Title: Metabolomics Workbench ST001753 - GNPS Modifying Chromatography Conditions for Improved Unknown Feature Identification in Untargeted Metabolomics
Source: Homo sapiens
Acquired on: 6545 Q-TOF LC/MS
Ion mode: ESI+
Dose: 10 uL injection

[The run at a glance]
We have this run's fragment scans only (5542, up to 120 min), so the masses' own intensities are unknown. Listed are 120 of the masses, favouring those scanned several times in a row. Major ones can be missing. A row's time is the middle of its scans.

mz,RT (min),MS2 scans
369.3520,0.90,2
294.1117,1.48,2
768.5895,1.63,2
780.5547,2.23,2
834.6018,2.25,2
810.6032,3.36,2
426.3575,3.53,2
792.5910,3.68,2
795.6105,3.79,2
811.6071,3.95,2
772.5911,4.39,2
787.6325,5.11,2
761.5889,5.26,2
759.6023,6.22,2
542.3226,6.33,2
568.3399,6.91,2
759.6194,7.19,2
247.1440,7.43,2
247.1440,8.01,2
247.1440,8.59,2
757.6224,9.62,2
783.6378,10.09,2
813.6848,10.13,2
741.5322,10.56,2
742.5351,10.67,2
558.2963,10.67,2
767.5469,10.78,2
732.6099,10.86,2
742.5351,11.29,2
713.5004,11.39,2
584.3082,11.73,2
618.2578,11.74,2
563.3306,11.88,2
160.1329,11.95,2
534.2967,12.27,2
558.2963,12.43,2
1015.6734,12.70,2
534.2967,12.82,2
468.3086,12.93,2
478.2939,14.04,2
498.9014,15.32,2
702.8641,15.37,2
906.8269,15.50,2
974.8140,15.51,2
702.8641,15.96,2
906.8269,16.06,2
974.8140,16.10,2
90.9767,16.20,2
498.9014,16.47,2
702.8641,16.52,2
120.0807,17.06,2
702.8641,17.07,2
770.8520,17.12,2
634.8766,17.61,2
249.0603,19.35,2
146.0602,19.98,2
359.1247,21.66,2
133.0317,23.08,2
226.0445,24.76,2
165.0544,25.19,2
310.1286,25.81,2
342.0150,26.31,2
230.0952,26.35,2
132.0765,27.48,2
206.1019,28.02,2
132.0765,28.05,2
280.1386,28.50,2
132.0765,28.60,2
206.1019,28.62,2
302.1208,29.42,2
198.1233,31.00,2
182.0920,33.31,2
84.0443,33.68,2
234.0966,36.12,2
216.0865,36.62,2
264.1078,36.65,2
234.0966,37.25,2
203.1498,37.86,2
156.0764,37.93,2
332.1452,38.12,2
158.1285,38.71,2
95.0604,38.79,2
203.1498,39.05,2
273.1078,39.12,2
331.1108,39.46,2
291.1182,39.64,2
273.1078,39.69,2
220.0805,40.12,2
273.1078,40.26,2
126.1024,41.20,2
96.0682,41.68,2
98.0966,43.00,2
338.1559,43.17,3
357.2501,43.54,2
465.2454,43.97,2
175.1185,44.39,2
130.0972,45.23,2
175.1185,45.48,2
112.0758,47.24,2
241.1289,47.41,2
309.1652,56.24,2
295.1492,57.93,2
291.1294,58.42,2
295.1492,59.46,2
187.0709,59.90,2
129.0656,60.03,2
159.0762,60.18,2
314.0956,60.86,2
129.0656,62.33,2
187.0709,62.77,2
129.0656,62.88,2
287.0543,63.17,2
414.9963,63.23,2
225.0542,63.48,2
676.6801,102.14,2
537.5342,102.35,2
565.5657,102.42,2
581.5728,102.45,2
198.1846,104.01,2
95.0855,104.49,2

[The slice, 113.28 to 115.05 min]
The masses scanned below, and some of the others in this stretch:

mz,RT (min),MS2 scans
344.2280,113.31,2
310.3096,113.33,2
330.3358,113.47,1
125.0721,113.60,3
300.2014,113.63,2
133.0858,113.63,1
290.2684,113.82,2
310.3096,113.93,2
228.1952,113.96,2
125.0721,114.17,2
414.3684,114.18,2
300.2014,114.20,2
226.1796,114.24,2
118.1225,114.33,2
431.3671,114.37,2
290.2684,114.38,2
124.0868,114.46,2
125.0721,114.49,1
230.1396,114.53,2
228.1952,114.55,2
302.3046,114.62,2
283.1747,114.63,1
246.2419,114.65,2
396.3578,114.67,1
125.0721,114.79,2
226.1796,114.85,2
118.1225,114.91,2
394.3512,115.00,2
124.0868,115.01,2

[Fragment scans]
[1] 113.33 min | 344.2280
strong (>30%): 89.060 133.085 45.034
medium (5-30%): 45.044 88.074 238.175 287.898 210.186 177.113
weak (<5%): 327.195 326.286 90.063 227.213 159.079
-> Likely heptaethylene glycol, OCCOCCOCCOCCOCCOCCOCCO (C14H30O8, [M+NH4]+). Class: Organooxygen compounds. This scan alone may not settle the call.
Peaks: 210.186 C13H24NO+; 177.113 C8H17O4+ from *CCOCCOCCOCCO; 133.085 C6H13O3+ from *CCOCCOCCO; 89.060 C4H9O2+ from *CCOCCO; 45.034 C2H5O+
Structure candidates for C14H30O8 [M+NH4]+, most likely first: heptaethylene glycol, OCCOCCOCCOCCOCCOCCOCCO: 83%; not listed: 17%

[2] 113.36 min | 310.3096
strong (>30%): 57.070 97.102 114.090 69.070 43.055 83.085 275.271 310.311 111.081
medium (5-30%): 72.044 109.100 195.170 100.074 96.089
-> Tentatively the lipid FA 20:1 amide (C20H39NO, [M+H]+).
Peaks: 310.311 precursor; 114.090 C6H12NO+ (C14H28 lost); 111.081 C7H11O+ (C13H29N lost); 97.102 C7H13+; 83.085 C6H11+; 72.044 C3H6NO+; 69.070 C5H9+; 57.070 C4H9+; 43.055 C3H7+

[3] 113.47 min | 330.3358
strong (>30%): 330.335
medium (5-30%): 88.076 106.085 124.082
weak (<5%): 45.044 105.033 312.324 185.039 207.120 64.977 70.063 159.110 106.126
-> Composition C20H44NO2+; not identified further.
Peaks: 330.335 precursor; 312.324 C20H42NO+ (H2O lost); 106.085 C4H12NO2+; 88.076 C4H10NO+
Structure candidates, most likely first: 2-[hexadecyl(2-hydroxyethyl)amino]ethanol, CCCCCCCCCCCCCCCCN(CCO)CCO as [M+H]+: 13%; eicosanoate, CCCCCCCCCCCCCCCCCCCC(=O)O as [M+NH4]+: 4%; not listed: 83%

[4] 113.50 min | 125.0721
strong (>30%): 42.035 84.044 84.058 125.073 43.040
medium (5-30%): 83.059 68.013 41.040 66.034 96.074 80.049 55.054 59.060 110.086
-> Fragments with one fitting formula: 84.044 C4H6NO+, 68.013 C3H2NO+, 66.034 C4H4N+, 59.060 C2H7N2+, 55.054 C4H7+, 42.035 C2H4N+. Possible markers: 84.044 (glutamate or glutamine fragment).

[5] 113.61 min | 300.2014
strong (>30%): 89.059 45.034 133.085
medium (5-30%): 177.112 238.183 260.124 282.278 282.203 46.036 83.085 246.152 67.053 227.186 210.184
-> Likely Hexaethylene glycol, OCCOCCOCCOCCOCCOCCO (C12H26O7, [M+NH4]+).
Peaks: 133.085 C6H13O3+ from *CCOCCOCCO; 89.059 C4H9O2+ from *CCOCCO; 83.085 C6H11+; 67.053 C5H7+; 45.034 C2H5O+
Structure candidates for C12H26O7 [M+NH4]+, most likely first: Hexaethylene glycol, OCCOCCOCCOCCOCCOCCO: 87%; not listed: 13%

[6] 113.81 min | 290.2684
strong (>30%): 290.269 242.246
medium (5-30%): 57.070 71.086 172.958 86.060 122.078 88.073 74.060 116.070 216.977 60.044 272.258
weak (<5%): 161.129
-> Ion C16H36NO3+, likely [M+H]+ of C16H35NO3; structure open.
Peaks: 290.269 precursor; 272.258 C16H34NO2+ (H2O lost); 242.246 C15H32NO+ (CH4O2 lost); 116.070 C5H10NO2+; 86.060 C4H8NO+; 74.060 C3H8NO+; 71.086 C5H11+; 60.044 C2H6NO+; 57.070 C4H9+

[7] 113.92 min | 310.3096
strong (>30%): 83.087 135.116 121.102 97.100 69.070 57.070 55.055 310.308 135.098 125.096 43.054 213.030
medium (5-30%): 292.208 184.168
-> Tentative composition C20H40NO+.
Peaks: 310.308 precursor; 135.116 C10H15+; 125.096 C8H13O+ (C12H27N lost); 121.102 C9H13+; 83.087 C6H11+; 69.070 C5H9+; 57.070 C4H9+; 55.055 C4H7+; 43.054 C3H7+

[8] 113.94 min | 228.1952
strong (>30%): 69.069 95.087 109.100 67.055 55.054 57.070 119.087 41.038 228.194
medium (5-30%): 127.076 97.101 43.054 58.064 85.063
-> Ion C13H26NO2+, likely [M+H]+ of C13H25NO2; structure open.
Peaks: 228.194 precursor; 127.076 C7H11O2+ (C6H15N lost); 119.087 C9H11+; 109.100 C8H13+ (C5H13NO2 lost); 97.101 C7H13+ (C6H13NO2 lost); 95.087 C7H11+ (C6H15NO2 lost); 69.069 C5H9+ (C8H17NO2 lost); 67.055 C5H7+ (C8H19NO2 lost); 58.064 C3H8N+ (C10H18O2 lost); 57.070 C4H9+ (C9H17NO2 lost); 55.054 C4H7+ (C9H19NO2 lost); 43.054 C3H7+ (C10H19NO2 lost); 41.038 C3H5+ (C10H21NO2 lost)
Structure candidates for C13H25NO2 [M+H]+, most likely first: 13-aminotridec-8-enoic acid, NCCCCC=CCCCCCCC(=O)O: 17%; 4-(2,2,6,6-tetramethylpiperidin-4-yl)butanoic acid, CC1(C)CC(CCCC(=O)O)CC(C)(C)N1: 9%; not listed: 74%

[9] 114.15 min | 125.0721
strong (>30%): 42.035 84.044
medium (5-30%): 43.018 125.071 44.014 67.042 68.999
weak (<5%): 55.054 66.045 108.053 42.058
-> Fragments with one fitting formula: 84.044 C4H6NO+, 43.018 C2H3O+, 42.035 C2H4N+. Possible markers: 84.044 (glutamate or glutamine fragment).

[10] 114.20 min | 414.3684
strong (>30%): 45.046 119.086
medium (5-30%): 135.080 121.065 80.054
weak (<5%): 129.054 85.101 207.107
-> Candidate ion formulas, none certain: C23H48N3O3+ 0.68. The first would be C23H47N3O3 as [M+H]+. If C23H48N3O3+: assigned ions: 135.080 C9H11O+, 129.054 C6H9O3+, 121.065 C8H9O+, 119.086 C9H11+, 85.101 C6H13+.

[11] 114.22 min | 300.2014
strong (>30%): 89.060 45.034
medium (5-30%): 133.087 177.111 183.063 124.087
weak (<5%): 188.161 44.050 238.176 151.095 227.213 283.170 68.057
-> Composition C12H30NO7+; not identified further.
Peaks: 151.095 C6H15O4+ (C6H15NO3 lost); 89.060 C4H9O2+; 45.034 C2H5O+

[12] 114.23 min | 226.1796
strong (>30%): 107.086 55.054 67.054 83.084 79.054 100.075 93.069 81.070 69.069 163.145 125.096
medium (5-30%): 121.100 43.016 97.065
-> Ion C13H24NO2+, likely [M+H]+ of C13H23NO2; structure open.
Peaks: 125.096 C8H13O+ (C5H11NO lost); 121.100 C9H13+ (C4H11NO2 lost); 107.086 C8H11+ (C5H13NO2 lost); 100.075 C5H10NO+ (C8H14O lost); 97.065 C6H9O+ (C7H15NO lost); 93.069 C7H9+ (C6H15NO2 lost); 81.070 C6H9+ (C7H15NO2 lost); 79.054 C6H7+ (C7H17NO2 lost); 69.069 C5H9+ (C8H15NO2 lost); 67.054 C5H7+ (C8H17NO2 lost); 55.054 C4H7+ (C9H17NO2 lost)
Structure candidates for C13H23NO2 [M+H]+, most likely first: azacyclotetradecane-2,14-dione, O=C1CCCCCCCCCCCC(=O)N1: 9%; 3-octylpiperidine-2,6-dione, CCCCCCCCC1CCC(=O)NC1=O: 3%; not listed: 88%

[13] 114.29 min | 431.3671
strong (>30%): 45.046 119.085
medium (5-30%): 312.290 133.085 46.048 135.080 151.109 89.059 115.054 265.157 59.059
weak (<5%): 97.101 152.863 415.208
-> Fragments with one fitting formula: 119.085 C9H11+, 115.054 C9H7+, 89.059 C4H9O2+, 59.059 C2H7N2+.

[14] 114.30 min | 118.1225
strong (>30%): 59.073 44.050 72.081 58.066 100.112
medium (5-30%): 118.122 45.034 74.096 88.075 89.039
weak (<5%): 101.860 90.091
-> Likely N,N-Diethylethanolamine, CCN(CC)CCO (C6H15NO, [M+H]+). Class: Organonitrogen compounds.
Peaks: 118.122 precursor; 100.112 C6H14N+ (H2O lost); 88.075 C4H10NO+ (C2H6 lost); 74.096 C4H12N+ (C2H4O lost); 72.081 C4H10N+ (C2H6O lost); 58.066 C3H8N+ (C3H8O lost); 45.034 C2H5O+ (C4H11N lost); 44.050 C2H6N+ (C4H10O lost)
Structure candidates for C6H15NO [M+H]+, most likely first: N,N-Diethylethanolamine, CCN(CC)CCO: 80%; not listed: 20%

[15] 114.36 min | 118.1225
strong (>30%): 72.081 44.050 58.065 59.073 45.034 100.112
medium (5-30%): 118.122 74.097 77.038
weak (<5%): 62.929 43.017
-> Tentative: N,N-Diethylethanolamine (C6H15NO, [M+H]+), CCN(CC)CCO, or a close isomer. (Organic nitrogen compounds / Organonitrogen compounds).
Peaks: 118.122 precursor; 100.112 C6H14N+ (H2O lost); 74.097 C4H12N+ (C2H4O lost); 72.081 C4H10N+ (C2H6O lost); 58.065 C3H8N+ (C3H8O lost); 45.034 C2H5O+ (C4H11N lost); 44.050 C2H6N+ (C4H10O lost)

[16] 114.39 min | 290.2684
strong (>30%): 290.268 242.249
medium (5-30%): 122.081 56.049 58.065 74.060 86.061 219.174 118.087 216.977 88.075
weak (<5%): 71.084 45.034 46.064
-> Ion C16H36NO3+, likely [M+H]+ of C16H35NO3; structure open.
Peaks: 290.268 precursor; 242.249 C15H32NO+ (CH4O2 lost); 122.081 C4H12NO3+ (C12H24 lost); 118.087 C5H12NO2+ (C11H24O lost); 88.075 C4H10NO+; 86.061 C4H8NO+; 74.060 C3H8NO+; 58.065 C3H8N+; 56.049 C3H6N+; 46.064 C2H8N+; 45.034 C2H5O+
Structure candidates, most likely first: 16-hydroxypalmitic acid, O=C(O)CCCCCCCCCCCCCCCO as [M+NH4]+: 13%; N,N-bis(2-hydroxyethyl)dodecan-1-amine oxide, CCCCCCCCCCCC[N+]([O-])(CCO)CCO as [M+H]+: 10%; hydroxyhexadecanoate, CCCCCCCCCCCCCCC(O)C(=O)O as [M+NH4]+: 6%; not listed: 71%

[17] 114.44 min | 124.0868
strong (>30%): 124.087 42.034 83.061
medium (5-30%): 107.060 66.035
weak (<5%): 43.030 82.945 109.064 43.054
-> Composition C6H10N3+; not identified further.
Peaks: 124.087 precursor; 107.060 C6H7N2+ (NH3 lost); 83.061 C4H7N2+ (C2H3N lost); 66.035 C4H4N+ (C2H6N2 lost); 42.034 C2H4N+ (C4H6N2 lost)

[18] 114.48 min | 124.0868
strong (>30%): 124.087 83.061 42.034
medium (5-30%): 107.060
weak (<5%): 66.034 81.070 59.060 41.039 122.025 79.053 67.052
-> Composition C6H10N3+; not identified further. May be an in-source fragment.
Peaks: 124.087 precursor; 107.060 C6H7N2+ (NH3 lost); 83.061 C4H7N2+ (C2H3N lost); 66.034 C4H4N+ (C2H6N2 lost); 59.060 C2H7N2+ (C4H3N lost); 42.034 C2H4N+ (C4H6N2 lost); 41.039 C3H5+ (C3H5N3 lost)

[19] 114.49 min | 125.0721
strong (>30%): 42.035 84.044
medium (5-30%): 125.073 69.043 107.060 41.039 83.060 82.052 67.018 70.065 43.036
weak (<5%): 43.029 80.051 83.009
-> Composition C6H9N2O+; not identified further.
Peaks: 107.060 C6H7N2+ (H2O lost); 84.044 C4H6NO+ (C2H3N lost); 83.060 C4H7N2+ (C2H2O lost); 70.065 C4H8N+ (C2HNO lost); 67.018 C4H3O+ (C2H6N2 lost); 42.035 C2H4N+ (C4H5NO lost); 41.039 C3H5+ (C3H4N2O lost)

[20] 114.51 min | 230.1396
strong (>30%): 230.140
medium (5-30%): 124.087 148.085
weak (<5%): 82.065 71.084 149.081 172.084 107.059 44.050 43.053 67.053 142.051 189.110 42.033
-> Composition C12H16N5+; not identified further.
Peaks: 230.140 precursor; 124.087 C6H10N3+ (C6H6N2 lost); 107.059 C6H7N2+ (C6H9N3 lost); 82.065 C5H8N+ (C7H8N4 lost); 71.084 C5H11+ (C7H5N5 lost); 67.053 C5H7+ (C7H9N5 lost); 44.050 C2H6N+ (C10H10N4 lost); 43.053 C3H7+ (C9H9N5 lost); 42.033 C2H4N+ (C10H12N4 lost)

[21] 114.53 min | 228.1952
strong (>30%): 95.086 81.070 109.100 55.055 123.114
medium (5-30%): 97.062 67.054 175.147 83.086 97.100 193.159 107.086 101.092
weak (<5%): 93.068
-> Composition C13H26NO2+; not identified further.
Peaks: 193.159 C13H21O+ (H2O + NH3 lost); 175.147 C13H19+ (2 H2O + NH3 lost); 109.100 C8H13+ (C5H13NO2 lost); 107.086 C8H11+; 95.086 C7H11+ (C6H15NO2 lost); 83.086 C6H11+ (C7H15NO2 lost); 81.070 C6H9+ (C7H17NO2 lost); 67.054 C5H7+ (C8H19NO2 lost); 55.055 C4H7+ (C9H19NO2 lost)

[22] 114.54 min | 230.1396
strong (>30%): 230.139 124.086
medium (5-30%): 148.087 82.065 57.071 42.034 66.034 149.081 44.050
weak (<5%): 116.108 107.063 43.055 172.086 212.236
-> Composition C12H16N5+; not identified further.
Peaks: 230.139 precursor; 172.086 C10H10N3+ (C2H6N2 lost); 149.081 C7H9N4+ (C5H7N lost); 148.087 C8H10N3+ (C4H6N2 lost); 124.086 C6H10N3+ (C6H6N2 lost); 82.065 C5H8N+ (C7H8N4 lost); 66.034 C4H4N+ (C8H12N4 lost); 57.071 C4H9+ (C8H7N5 lost); 44.050 C2H6N+ (C10H10N4 lost); 43.055 C3H7+ (C9H9N5 lost); 42.034 C2H4N+ (C10H12N4 lost)

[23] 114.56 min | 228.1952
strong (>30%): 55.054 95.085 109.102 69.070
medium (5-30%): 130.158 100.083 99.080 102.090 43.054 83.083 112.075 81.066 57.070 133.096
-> Composition C13H26NO2+; not identified further.
Peaks: 130.158 C8H20N+ (C5H6O2 lost); 112.075 C6H10NO+ (C7H16O lost); 109.102 C8H13+ (C5H13NO2 lost); 102.090 C5H12NO+ (C8H14O lost); 99.080 C6H11O+ (C7H15NO lost); 95.085 C7H11+ (C6H15NO2 lost); 69.070 C5H9+ (C8H17NO2 lost); 57.070 C4H9+ (C9H17NO2 lost); 55.054 C4H7+ (C9H19NO2 lost); 43.054 C3H7+ (C10H19NO2 lost)

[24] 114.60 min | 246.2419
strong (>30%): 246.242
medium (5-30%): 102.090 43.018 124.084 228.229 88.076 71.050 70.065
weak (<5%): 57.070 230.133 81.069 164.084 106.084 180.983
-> Composition C14H32NO2+; not identified further.
Peaks: 246.242 precursor; 81.069 C6H9+; 71.050 C4H7O+; 57.070 C4H9+ (C10H23NO2 lost); 43.018 C2H3O+

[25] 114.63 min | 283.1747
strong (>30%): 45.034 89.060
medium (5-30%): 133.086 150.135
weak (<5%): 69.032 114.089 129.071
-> Hexaethylene glycol, OCCOCCOCCOCCOCCOCCO or a close isomer (C12H26O7, [M+H]+). Class: Organooxygen compounds.
Peaks: 133.086 C6H13O3+ (C6H14O4 lost); 89.060 C4H9O2+ (C8H18O5 lost); 45.034 C2H5O+
Structure candidates for C12H26O7 [M+H]+, most likely first: Hexaethylene glycol, OCCOCCOCCOCCOCCOCCO: 48%; not listed: 52%

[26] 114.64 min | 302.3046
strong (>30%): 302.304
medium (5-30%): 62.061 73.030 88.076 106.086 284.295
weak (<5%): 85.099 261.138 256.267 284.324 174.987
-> Ion C18H40NO2+, likely [M+H]+ of C18H39NO2; structure open.
Peaks: 302.304 precursor; 284.295 C18H38NO+ (H2O lost); 106.086 C4H12NO2+ (C14H28 lost); 88.076 C4H10NO+; 73.030 C3H5O2+; 62.061 C2H8NO+
Structure candidates for C18H39NO2 [M+H]+, most likely first: 2,2'-(Tetradecylimino)diethanol, CCCCCCCCCCCCCCN(CCO)CCO: 29%; not listed: 71%

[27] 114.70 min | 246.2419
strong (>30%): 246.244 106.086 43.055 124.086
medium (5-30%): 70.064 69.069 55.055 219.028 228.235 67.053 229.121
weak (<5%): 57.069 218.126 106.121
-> Ion C14H32NO2+, likely [M+H]+ of C14H31NO2; structure open.
Peaks: 246.244 precursor; 106.086 C4H12NO2+ (C10H20 lost); 70.064 C4H8N+; 69.069 C5H9+; 67.053 C5H7+; 57.069 C4H9+ (C10H23NO2 lost); 55.055 C4H7+; 43.055 C3H7+

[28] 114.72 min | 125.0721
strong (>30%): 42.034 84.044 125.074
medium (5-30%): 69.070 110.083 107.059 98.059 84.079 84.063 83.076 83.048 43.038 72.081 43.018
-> Composition C6H9N2O+; not identified further.
Peaks: 107.059 C6H7N2+ (H2O lost); 98.059 C5H8NO+ (HCN lost); 84.044 C4H6NO+ (C2H3N lost); 83.048 C5H7O+ (CH2N2 lost); 69.070 C5H9+ (CN2O lost); 43.018 C2H3O+ (C4H6N2 lost); 42.034 C2H4N+ (C4H5NO lost)

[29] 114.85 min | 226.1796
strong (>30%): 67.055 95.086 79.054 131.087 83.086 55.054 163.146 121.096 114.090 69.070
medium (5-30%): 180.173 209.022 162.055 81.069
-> Composition C13H24NO2+; not identified further.
Peaks: 180.173 C12H22N+ (CH2O2 lost); 131.087 C10H11+; 114.090 C6H12NO+ (C7H12O lost); 95.086 C7H11+ (C6H13NO2 lost); 83.086 C6H11+ (C7H13NO2 lost); 81.069 C6H9+ (C7H15NO2 lost); 79.054 C6H7+ (C7H17NO2 lost); 69.070 C5H9+ (C8H15NO2 lost); 67.055 C5H7+ (C8H17NO2 lost); 55.054 C4H7+ (C9H17NO2 lost)

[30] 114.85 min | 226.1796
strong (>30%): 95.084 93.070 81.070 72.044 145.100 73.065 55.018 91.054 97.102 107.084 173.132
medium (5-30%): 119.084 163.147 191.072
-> Ion C13H24NO2+, likely [M+H]+ of C13H23NO2; structure open.
Peaks: 173.132 C13H17+ (2 H2O + NH3 lost); 163.147 C12H19+ (CH5NO2 lost); 145.100 C11H13+; 97.102 C7H13+ (C6H11NO2 lost); 95.084 C7H11+ (C6H13NO2 lost); 93.070 C7H9+ (C6H15NO2 lost); 91.054 C7H7+; 81.070 C6H9+ (C7H15NO2 lost); 73.065 C4H9O+ (C9H15NO lost); 72.044 C3H6NO+ (C10H18O lost); 55.018 C3H3O+ (C10H21NO lost)

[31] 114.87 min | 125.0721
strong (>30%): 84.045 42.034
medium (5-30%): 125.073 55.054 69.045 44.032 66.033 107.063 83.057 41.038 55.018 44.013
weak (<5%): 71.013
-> Composition C6H9N2O+; not identified further.
Peaks: 84.045 C4H6NO+ (C2H3N lost); 69.045 C3H5N2+ (C3H4O lost); 66.033 C4H4N+ (C2H5NO lost); 55.054 C4H7+ (C2H2N2O lost); 55.018 C3H3O+ (C3H6N2 lost); 44.013 CH2NO+ (C5H7N lost); 42.034 C2H4N+ (C4H5NO lost); 41.038 C3H5+ (C3H4N2O lost)

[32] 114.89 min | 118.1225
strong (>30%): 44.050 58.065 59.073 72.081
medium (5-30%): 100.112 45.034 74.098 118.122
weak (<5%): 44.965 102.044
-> [M+H]+, C6H15NO, C(C)N(CC)CCO, N,N-Diethylethanolamine [level 2] Stereochemistry is not determined. (Organic nitrogen compounds / Organonitrogen compounds).
Peaks: 118.122 precursor; 100.112 C6H14N+ (H2O lost); 72.081 C4H10N+ (C2H6O lost); 58.065 C3H8N+ (C3H8O lost); 45.034 C2H5O+ (C4H11N lost); 44.050 C2H6N+ (C4H10O lost)

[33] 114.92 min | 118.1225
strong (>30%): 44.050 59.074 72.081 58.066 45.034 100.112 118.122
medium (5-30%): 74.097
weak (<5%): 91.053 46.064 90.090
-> C6H15NO, seen as [M+H]+. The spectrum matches N,N-Diethylethanolamine, OCCN(CC)CC (MSI level 2). Belongs to Organic nitrogen compounds / Organonitrogen compounds.
Peaks: 118.122 precursor; 100.112 C6H14N+ (H2O lost); 74.097 C4H12N+ (C2H4O lost); 72.081 C4H10N+ (C2H6O lost); 58.066 C3H8N+ (C3H8O lost); 46.064 C2H8N+ (C4H8O lost); 45.034 C2H5O+ (C4H11N lost); 44.050 C2H6N+ (C4H10O lost)

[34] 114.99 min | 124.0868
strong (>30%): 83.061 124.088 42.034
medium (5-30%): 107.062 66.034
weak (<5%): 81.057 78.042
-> Composition C6H10N3+; not identified further.
Peaks: 124.088 precursor; 83.061 C4H7N2+ (C2H3N lost); 66.034 C4H4N+ (C2H6N2 lost); 42.034 C2H4N+ (C4H6N2 lost)

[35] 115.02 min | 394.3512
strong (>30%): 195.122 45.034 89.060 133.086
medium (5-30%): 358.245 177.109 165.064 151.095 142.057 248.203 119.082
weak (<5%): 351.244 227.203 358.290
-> Ion C21H48NO5+, likely [M+NH4]+ of C21H44O5; structure open. Class: Organooxygen compounds.
Peaks: 195.122 C8H19O5+ (C13H29N lost); 45.034 C2H5O+
Structure candidates for C21H44O5 [M+NH4]+, most likely first: 2-[2-[2-(2-tridecoxyethoxy)ethoxy]ethoxy]ethanol, CCCCCCCCCCCCCOCCOCCOCCOCCO: 8%; 2-[2-[2-(2-tridecan-7-yloxyethoxy)ethoxy]ethoxy]ethanol, CCCCCCC(CCCCCC)OCCOCCOCCOCCO: 6%; CCCCCCCCCCCC(C)OCCOCCOCCOCCO (in silico): 4%; not listed: 82%

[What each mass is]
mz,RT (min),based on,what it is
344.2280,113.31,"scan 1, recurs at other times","likely heptaethylene glycol, C14H30O8 [M+NH4]+, usually a lab contaminant (perhaps background, or a peak's tail)"
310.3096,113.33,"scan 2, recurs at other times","tentatively FA 20:1 amide, C20H39NO [M+H]+ (perhaps background, or a peak's tail)"
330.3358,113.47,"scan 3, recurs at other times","C20H44NO2+ (perhaps background, or a peak's tail)"
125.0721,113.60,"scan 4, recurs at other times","unassigned (perhaps background, or a peak's tail)"
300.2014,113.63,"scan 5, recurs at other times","likely Hexaethylene glycol, C12H26O7 [M+NH4]+, usually a lab contaminant (perhaps background, or a peak's tail)"
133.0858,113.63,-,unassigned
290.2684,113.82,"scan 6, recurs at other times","probably C16H35NO3 [M+H]+ (perhaps background, or a peak's tail)"
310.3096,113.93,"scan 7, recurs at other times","tentatively C20H40NO+ (perhaps background, or a peak's tail)"
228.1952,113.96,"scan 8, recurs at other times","probably C13H25NO2 [M+H]+ (perhaps background, or a peak's tail)"
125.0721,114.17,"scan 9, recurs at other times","unassigned (perhaps background, or a peak's tail)"
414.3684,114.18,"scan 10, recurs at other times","unassigned (perhaps background, or a peak's tail)"
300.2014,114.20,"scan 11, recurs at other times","C12H30NO7+ (perhaps background, or a peak's tail)"
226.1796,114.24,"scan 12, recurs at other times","probably C13H23NO2 [M+H]+ (perhaps background, or a peak's tail)"
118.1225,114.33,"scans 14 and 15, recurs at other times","likely N,N-Diethylethanolamine, C6H15NO [M+H]+, usually a lab contaminant (perhaps background, or a peak's tail)"
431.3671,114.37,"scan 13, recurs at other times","unassigned (perhaps background, or a peak's tail)"
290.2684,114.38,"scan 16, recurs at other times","probably C16H35NO3 [M+H]+ (perhaps background, or a peak's tail)"
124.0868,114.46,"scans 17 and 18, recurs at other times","C6H10N3+ (perhaps background, or a peak's tail)"
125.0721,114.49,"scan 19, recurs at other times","C6H9N2O+ (perhaps background, or a peak's tail)"
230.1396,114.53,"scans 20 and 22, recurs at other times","C12H16N5+ (perhaps background, or a peak's tail)"
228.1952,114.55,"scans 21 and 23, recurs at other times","C13H26NO2+ (perhaps background, or a peak's tail)"
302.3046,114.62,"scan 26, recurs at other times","probably C18H39NO2 [M+H]+ (perhaps background, or a peak's tail)"
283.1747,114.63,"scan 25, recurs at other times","Hexaethylene glycol or an isomer, C12H26O7 [M+H]+, usually a lab contaminant (perhaps background, or a peak's tail)"
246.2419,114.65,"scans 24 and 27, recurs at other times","probably C14H31NO2 [M+H]+ (perhaps background, or a peak's tail)"
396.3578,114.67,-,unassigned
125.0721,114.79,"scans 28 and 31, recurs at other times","C6H9N2O+ (perhaps background, or a peak's tail)"
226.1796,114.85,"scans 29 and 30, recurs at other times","probably C13H23NO2 [M+H]+ (perhaps background, or a peak's tail)"
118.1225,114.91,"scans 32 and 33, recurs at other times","putatively N,N-Diethylethanolamine, C6H15NO [M+H]+, usually a lab contaminant (perhaps background, or a peak's tail)"
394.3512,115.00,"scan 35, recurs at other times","probably C21H44O5 [M+NH4]+ (perhaps background, or a peak's tail)"
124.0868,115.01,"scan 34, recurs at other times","C6H10N3+ (perhaps background, or a peak's tail)"